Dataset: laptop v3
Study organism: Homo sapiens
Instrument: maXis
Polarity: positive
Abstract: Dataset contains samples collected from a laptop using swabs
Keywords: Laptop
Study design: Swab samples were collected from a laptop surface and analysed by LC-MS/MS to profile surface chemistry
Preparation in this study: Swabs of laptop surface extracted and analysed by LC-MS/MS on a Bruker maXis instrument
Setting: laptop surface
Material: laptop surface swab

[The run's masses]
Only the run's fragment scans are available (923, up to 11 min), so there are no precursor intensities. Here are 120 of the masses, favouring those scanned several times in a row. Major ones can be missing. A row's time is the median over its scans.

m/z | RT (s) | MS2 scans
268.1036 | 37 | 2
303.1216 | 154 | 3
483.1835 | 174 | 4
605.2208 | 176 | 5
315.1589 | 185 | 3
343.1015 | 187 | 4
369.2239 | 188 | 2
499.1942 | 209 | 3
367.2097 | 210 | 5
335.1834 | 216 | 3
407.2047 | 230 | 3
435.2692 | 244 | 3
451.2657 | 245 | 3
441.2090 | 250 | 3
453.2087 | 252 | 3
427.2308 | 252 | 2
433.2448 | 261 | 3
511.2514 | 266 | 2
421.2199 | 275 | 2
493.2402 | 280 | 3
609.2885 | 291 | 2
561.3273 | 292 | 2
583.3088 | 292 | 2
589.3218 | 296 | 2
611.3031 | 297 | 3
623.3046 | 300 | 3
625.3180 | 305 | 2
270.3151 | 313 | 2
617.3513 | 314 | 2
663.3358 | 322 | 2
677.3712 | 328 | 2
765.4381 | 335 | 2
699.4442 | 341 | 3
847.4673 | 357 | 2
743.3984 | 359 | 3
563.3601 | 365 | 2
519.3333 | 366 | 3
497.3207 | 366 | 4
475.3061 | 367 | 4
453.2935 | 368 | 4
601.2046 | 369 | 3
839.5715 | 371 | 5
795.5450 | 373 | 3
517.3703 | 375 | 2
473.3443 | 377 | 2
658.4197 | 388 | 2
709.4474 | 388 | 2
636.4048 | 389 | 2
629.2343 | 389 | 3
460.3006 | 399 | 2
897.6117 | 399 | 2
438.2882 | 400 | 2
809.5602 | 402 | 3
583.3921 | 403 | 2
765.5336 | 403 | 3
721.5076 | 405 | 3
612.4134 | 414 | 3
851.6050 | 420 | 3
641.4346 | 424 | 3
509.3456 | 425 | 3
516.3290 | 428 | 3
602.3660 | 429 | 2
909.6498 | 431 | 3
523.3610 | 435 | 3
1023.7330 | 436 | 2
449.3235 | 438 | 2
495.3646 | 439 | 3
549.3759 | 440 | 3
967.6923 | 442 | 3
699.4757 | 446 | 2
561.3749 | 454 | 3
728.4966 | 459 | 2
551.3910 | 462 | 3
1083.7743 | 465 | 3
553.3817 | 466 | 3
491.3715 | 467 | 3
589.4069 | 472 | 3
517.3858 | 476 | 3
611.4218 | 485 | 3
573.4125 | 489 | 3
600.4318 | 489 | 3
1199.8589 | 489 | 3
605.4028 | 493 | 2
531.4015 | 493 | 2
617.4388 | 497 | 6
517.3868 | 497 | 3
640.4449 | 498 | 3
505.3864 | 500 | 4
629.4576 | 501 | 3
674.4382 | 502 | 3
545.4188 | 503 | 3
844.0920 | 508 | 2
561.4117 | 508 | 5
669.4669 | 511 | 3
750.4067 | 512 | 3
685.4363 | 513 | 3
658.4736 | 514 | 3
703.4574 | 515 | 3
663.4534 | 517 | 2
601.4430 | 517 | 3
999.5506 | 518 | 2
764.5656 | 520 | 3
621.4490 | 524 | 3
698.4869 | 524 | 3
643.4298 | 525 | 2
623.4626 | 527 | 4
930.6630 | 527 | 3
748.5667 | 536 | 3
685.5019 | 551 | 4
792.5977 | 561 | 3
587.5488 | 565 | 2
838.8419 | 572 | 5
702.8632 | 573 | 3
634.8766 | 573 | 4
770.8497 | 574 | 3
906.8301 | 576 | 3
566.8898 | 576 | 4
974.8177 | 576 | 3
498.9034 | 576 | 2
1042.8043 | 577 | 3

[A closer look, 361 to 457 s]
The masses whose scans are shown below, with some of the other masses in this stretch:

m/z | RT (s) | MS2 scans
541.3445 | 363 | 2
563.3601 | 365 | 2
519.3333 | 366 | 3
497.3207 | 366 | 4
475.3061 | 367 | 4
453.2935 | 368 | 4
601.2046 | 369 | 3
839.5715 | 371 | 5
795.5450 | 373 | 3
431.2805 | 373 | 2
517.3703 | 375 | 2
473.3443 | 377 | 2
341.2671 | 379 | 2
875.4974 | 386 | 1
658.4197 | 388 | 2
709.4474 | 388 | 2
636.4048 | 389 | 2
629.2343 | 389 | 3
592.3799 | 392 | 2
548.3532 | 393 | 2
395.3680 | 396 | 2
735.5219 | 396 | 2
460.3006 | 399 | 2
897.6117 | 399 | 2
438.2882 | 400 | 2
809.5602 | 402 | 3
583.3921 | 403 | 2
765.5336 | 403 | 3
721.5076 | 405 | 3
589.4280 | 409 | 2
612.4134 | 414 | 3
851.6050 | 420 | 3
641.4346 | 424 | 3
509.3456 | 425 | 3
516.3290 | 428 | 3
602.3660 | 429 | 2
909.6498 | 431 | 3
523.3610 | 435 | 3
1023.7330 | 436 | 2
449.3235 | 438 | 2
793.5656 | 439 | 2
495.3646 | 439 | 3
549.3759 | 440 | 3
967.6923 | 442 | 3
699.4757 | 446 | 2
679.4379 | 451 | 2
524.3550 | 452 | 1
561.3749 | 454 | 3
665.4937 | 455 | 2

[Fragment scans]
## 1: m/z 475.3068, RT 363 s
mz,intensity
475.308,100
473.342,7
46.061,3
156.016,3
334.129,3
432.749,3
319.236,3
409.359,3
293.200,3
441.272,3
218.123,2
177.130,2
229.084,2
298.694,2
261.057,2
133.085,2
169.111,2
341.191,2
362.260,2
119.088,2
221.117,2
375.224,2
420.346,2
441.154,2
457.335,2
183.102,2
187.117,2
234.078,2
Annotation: Tentative composition C28H43O6+. This scan alone may not settle the call.

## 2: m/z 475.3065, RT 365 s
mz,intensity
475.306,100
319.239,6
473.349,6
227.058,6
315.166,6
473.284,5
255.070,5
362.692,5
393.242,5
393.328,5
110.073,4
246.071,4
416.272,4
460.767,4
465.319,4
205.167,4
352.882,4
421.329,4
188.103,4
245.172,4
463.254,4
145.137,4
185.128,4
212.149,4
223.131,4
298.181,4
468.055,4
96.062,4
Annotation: Tentative composition C28H43O6+. This scan alone may not settle the call.

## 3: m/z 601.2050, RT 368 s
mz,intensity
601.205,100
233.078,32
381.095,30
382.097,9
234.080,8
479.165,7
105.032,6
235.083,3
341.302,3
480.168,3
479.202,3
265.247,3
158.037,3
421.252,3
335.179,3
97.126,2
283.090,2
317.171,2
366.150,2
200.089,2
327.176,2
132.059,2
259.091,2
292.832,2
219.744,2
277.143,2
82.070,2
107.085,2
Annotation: Small ions: 107.085 C8H11+.

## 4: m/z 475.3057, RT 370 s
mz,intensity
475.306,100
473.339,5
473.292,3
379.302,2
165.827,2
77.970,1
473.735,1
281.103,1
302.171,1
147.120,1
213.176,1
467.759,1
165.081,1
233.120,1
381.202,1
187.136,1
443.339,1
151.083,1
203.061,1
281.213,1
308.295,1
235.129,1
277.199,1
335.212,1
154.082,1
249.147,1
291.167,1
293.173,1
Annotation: Tentative composition C28H43O6+. This scan alone may not settle the call.

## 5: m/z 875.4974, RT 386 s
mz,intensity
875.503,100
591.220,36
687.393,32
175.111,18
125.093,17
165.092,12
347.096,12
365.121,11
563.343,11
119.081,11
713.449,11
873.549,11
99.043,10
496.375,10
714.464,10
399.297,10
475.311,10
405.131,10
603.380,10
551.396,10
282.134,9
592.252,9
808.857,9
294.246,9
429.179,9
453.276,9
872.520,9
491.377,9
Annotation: Small ions: 165.092 C10H13O2+, 119.081 C4H11N2O2+.

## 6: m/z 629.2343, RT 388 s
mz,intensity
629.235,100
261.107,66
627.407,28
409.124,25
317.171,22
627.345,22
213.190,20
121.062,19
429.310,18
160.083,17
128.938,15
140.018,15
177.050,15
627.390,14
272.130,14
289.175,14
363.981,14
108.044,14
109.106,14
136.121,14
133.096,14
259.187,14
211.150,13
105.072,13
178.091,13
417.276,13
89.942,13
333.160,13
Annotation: Small ions: 133.096 C5H13N2O2+.

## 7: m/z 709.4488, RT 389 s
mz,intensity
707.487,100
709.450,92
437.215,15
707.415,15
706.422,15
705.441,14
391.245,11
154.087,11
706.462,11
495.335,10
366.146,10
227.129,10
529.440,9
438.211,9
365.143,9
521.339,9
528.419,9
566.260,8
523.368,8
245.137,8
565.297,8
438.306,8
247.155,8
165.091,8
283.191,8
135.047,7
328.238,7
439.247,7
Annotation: Small ions: 154.087 C8H12NO2+.

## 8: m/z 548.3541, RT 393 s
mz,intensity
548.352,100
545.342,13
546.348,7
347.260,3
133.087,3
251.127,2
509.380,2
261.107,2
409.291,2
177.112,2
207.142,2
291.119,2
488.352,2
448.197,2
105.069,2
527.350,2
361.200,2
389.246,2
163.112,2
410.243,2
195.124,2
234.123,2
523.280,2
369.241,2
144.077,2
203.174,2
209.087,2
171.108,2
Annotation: Small ions: 163.112 C11H15O+, 133.087 C6H13O3+.

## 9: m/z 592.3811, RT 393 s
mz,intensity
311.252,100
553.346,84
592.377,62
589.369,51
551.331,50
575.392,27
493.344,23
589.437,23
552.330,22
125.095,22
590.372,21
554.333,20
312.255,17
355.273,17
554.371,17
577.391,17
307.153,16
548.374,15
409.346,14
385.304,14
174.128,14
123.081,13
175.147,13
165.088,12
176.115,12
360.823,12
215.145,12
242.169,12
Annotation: Small ions: 174.128 C12H16N+, 123.081 C8H11O+.

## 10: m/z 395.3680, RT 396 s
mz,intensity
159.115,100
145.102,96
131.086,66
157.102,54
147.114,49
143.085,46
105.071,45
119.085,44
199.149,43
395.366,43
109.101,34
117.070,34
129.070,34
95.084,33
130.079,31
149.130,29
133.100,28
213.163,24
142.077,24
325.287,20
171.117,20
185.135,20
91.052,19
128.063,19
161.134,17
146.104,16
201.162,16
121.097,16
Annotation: C29H47+; most likely C29H50O2 as [M+H-2H2O]+. No structure assigned. This scan alone may not settle the call.
Peak formulas, by exact mass: 395.366 = C29H47+ precursor; 325.287 = C24H37+ (C5H10 lost); 213.163 = C16H21+ (C13H26 lost); 199.149 = C15H19+ (C14H28 lost); 171.117 = C13H15+; 157.102 = C12H13+; 145.102 = C11H13+; 143.085 = C11H11+; 142.077 = C11H10+•; 131.086 = C10H11+; 129.070 = C10H9+; 119.085 = C9H11+; 117.070 = C9H9+; 109.101 = C8H13+; 105.071 = C8H9+
Ranked candidates: Ikshusterol, CCC(CCC(C)C1CCC2C3C(O)C=C4CC(O)CCC4(C)C3CCC12C)C(C)C as [M+H-2H2O]+: 12%; CCC(C=CC(C)C1CCC2C3CC=C4C=CCCC4(C)C3CCC12C)C(C)C as [M+H]+: 10%; CCC(C=CC(C)C1CCC2C3C=CC45CC4CCC5(C)C3CCC12C)C(C)C as [M+H]+: 4%; not listed: 74%

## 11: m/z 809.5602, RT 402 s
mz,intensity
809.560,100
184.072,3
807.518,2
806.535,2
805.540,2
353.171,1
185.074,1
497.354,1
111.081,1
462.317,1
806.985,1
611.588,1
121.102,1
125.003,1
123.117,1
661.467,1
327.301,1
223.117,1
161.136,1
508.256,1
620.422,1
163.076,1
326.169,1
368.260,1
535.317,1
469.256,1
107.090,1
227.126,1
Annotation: Small ions: 123.117 C9H15+, 121.102 C9H13+, 111.081 C7H11O+.

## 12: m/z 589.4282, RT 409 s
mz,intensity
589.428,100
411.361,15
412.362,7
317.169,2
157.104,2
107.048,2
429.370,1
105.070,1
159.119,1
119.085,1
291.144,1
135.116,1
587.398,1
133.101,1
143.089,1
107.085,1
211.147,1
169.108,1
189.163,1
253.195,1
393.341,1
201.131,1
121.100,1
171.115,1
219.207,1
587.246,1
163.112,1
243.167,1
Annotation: Small ions: 135.116 C10H15+, 133.101 C10H13+, 119.085 C9H11+, 105.070 C8H9+.

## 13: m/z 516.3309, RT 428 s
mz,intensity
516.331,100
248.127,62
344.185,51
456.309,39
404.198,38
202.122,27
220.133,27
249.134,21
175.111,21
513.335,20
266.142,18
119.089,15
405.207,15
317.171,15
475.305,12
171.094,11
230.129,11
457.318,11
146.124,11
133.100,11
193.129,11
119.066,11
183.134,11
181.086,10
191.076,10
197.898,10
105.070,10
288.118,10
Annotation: C28H47NNaO6+; most likely C28H47NO6 as [M+Na]+. No structure assigned. This scan alone may not settle the call.
Peak formulas, by exact mass: 516.331 = C28H47NNaO6+ precursor; 456.309 = C26H43NNaO4+ (C2H4O2 lost); 344.185 = C18H27NNaO4+ (C10H20O2 lost); 317.171 = C17H26NaO4+ (C11H21NO2 lost); 248.127 = C14H18NO3+; 230.129 = C15H18O2+•; 220.133 = C13H18NO2+; 202.122 = C13H16NO+; 183.134 = C9H20NaO2+; 181.086 = C10H13O3+; 175.111 = C12H15O+; 105.070 = C8H9+

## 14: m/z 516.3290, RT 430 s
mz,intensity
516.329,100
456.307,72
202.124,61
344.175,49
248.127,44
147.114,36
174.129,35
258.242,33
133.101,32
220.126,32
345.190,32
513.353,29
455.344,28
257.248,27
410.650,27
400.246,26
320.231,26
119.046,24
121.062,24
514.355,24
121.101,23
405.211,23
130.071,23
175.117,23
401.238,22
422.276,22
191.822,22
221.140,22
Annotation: Tentative composition C28H47NNaO6+.
Peak formulas, by exact mass: 516.329 = C28H47NNaO6+ precursor; 456.307 = C26H43NNaO4+ (C2H4O2 lost); 405.211 = C20H32NNaO6+•; 400.246 = C22H35NNaO4+ (C6H12O2 lost); 345.190 = C18H28NNaO4+•; 258.242 = C15H32NO2+; 257.248 = C16H33O2+; 202.124 = C13H16NO+; 133.101 = C10H13+; 121.101 = C9H13+; 121.062 = C6H10NaO+; 119.046 = C6H8NaO+

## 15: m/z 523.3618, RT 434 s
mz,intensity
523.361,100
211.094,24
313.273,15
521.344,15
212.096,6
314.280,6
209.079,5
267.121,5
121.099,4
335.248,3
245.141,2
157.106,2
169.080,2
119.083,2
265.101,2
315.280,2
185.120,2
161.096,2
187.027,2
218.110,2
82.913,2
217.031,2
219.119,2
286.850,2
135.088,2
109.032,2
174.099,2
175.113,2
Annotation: Tentative composition C28H52NaO7+.
Peak formulas, by exact mass: 523.361 = C28H52NaO7+ precursor; 313.273 = C19H37O3+; 217.031 = C6H10NaO7+; 211.094 = C9H16NaO4+; 209.079 = C9H14NaO4+; 161.096 = C11H13O+

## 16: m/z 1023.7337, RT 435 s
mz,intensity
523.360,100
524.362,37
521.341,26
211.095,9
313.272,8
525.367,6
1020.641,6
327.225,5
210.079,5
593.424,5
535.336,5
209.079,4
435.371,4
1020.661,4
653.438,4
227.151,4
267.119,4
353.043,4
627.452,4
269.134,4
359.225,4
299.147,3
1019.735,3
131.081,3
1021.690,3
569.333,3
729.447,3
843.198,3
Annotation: Tentative composition C56H104NaO14+. Some main peaks are unassigned, so the spectrum may be mixed.

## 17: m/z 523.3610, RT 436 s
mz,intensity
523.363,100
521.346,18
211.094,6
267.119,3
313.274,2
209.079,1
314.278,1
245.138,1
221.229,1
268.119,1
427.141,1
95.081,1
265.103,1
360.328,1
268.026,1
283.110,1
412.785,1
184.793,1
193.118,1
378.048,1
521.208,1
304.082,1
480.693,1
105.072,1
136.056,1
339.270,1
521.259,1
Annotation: Tentative composition C28H52NaO7+.

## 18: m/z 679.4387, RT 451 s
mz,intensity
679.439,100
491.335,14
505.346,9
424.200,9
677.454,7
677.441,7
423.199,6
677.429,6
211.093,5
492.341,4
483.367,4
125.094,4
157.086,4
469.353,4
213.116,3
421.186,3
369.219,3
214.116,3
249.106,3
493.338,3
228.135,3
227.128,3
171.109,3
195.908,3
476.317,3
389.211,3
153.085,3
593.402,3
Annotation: Small ions: 157.086 C8H13O3+.

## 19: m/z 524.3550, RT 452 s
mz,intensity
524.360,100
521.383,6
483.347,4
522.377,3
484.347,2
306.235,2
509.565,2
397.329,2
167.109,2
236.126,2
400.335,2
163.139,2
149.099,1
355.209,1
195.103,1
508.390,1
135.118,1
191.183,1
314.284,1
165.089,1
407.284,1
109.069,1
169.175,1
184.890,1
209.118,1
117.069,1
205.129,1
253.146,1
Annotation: Small ions: 135.118 C10H15+, 117.069 C9H9+.

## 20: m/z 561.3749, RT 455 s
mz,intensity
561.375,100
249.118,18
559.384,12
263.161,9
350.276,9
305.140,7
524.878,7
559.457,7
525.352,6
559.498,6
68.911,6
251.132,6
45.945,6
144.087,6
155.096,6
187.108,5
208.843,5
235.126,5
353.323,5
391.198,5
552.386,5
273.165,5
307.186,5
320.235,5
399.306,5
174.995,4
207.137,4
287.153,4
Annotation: Mass differences fit 2 H2O to 525.352.

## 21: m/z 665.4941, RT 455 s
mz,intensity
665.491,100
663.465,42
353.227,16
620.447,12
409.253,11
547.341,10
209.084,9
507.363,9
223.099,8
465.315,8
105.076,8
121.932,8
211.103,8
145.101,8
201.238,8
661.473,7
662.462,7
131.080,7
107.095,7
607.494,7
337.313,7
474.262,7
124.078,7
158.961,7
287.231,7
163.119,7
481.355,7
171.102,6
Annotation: Small ions: 171.102 C9H15O3+, 145.101 C11H13+, 131.080 C5H11N2O2+.

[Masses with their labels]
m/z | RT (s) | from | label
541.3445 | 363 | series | likely a PEG-type polymer or detergent, one of a series 44.026 Da apart in neutral mass
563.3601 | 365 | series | likely a PEG-type polymer or detergent, one of a series 44.026 Da apart in neutral mass
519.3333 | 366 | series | likely a PEG-type polymer or detergent, one of a series 44.026 Da apart in neutral mass
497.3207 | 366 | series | likely a PEG-type polymer or detergent, one of a series 44.026 Da apart in neutral mass
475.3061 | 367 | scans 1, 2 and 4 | tentatively C28H43O6+, in a PEG-type series, so probably a contaminant
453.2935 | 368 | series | likely a PEG-type polymer or detergent, one of a series 44.026 Da apart in neutral mass
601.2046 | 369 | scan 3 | unknown
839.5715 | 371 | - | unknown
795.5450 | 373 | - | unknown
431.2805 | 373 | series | likely a PEG-type polymer or detergent, one of a series 44.026 Da apart in neutral mass
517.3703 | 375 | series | likely a PEG-type polymer or detergent, one of a series 44.026 Da apart in neutral mass
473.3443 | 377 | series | likely a PEG-type polymer or detergent, one of a series 44.026 Da apart in neutral mass
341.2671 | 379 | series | likely a PEG-type polymer or detergent, one of a series 44.026 Da apart in neutral mass
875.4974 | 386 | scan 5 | unknown
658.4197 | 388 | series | likely a PEG-type polymer or detergent, one of a series 44.026 Da apart in neutral mass
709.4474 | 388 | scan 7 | unknown
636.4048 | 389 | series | likely a PEG-type polymer or detergent, one of a series 44.026 Da apart in neutral mass
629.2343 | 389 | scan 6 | unknown
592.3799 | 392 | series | likely a PEG-type polymer or detergent, one of a series 44.026 Da apart in neutral mass
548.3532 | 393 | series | likely a PEG-type polymer or detergent, one of a series 44.026 Da apart in neutral mass
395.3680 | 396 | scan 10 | probably C29H50O2 [M+H-2H2O]+
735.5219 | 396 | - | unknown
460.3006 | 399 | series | likely a PEG-type polymer or detergent, one of a series 44.026 Da apart in neutral mass
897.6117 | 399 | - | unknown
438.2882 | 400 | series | likely a PEG-type polymer or detergent, one of a series 44.026 Da apart in neutral mass
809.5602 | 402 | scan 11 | unknown
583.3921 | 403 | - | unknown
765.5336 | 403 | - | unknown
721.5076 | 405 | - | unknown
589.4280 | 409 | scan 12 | unknown
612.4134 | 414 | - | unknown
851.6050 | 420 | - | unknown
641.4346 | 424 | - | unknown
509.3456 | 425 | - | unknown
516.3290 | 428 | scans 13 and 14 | probably C28H47NO6 [M+Na]+
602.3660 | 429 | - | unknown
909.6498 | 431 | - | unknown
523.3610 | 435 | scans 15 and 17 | tentatively C28H52NaO7+
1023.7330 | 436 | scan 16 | tentatively C56H104NaO14+ (the spectrum may be mixed)
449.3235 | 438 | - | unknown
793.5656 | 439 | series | likely a PEG-type polymer or detergent, one of a series 44.026 Da apart in neutral mass
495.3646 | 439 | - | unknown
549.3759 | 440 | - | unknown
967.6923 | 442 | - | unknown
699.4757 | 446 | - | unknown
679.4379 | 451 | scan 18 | unknown
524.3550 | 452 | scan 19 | unknown
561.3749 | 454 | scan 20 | unknown
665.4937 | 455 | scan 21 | unknown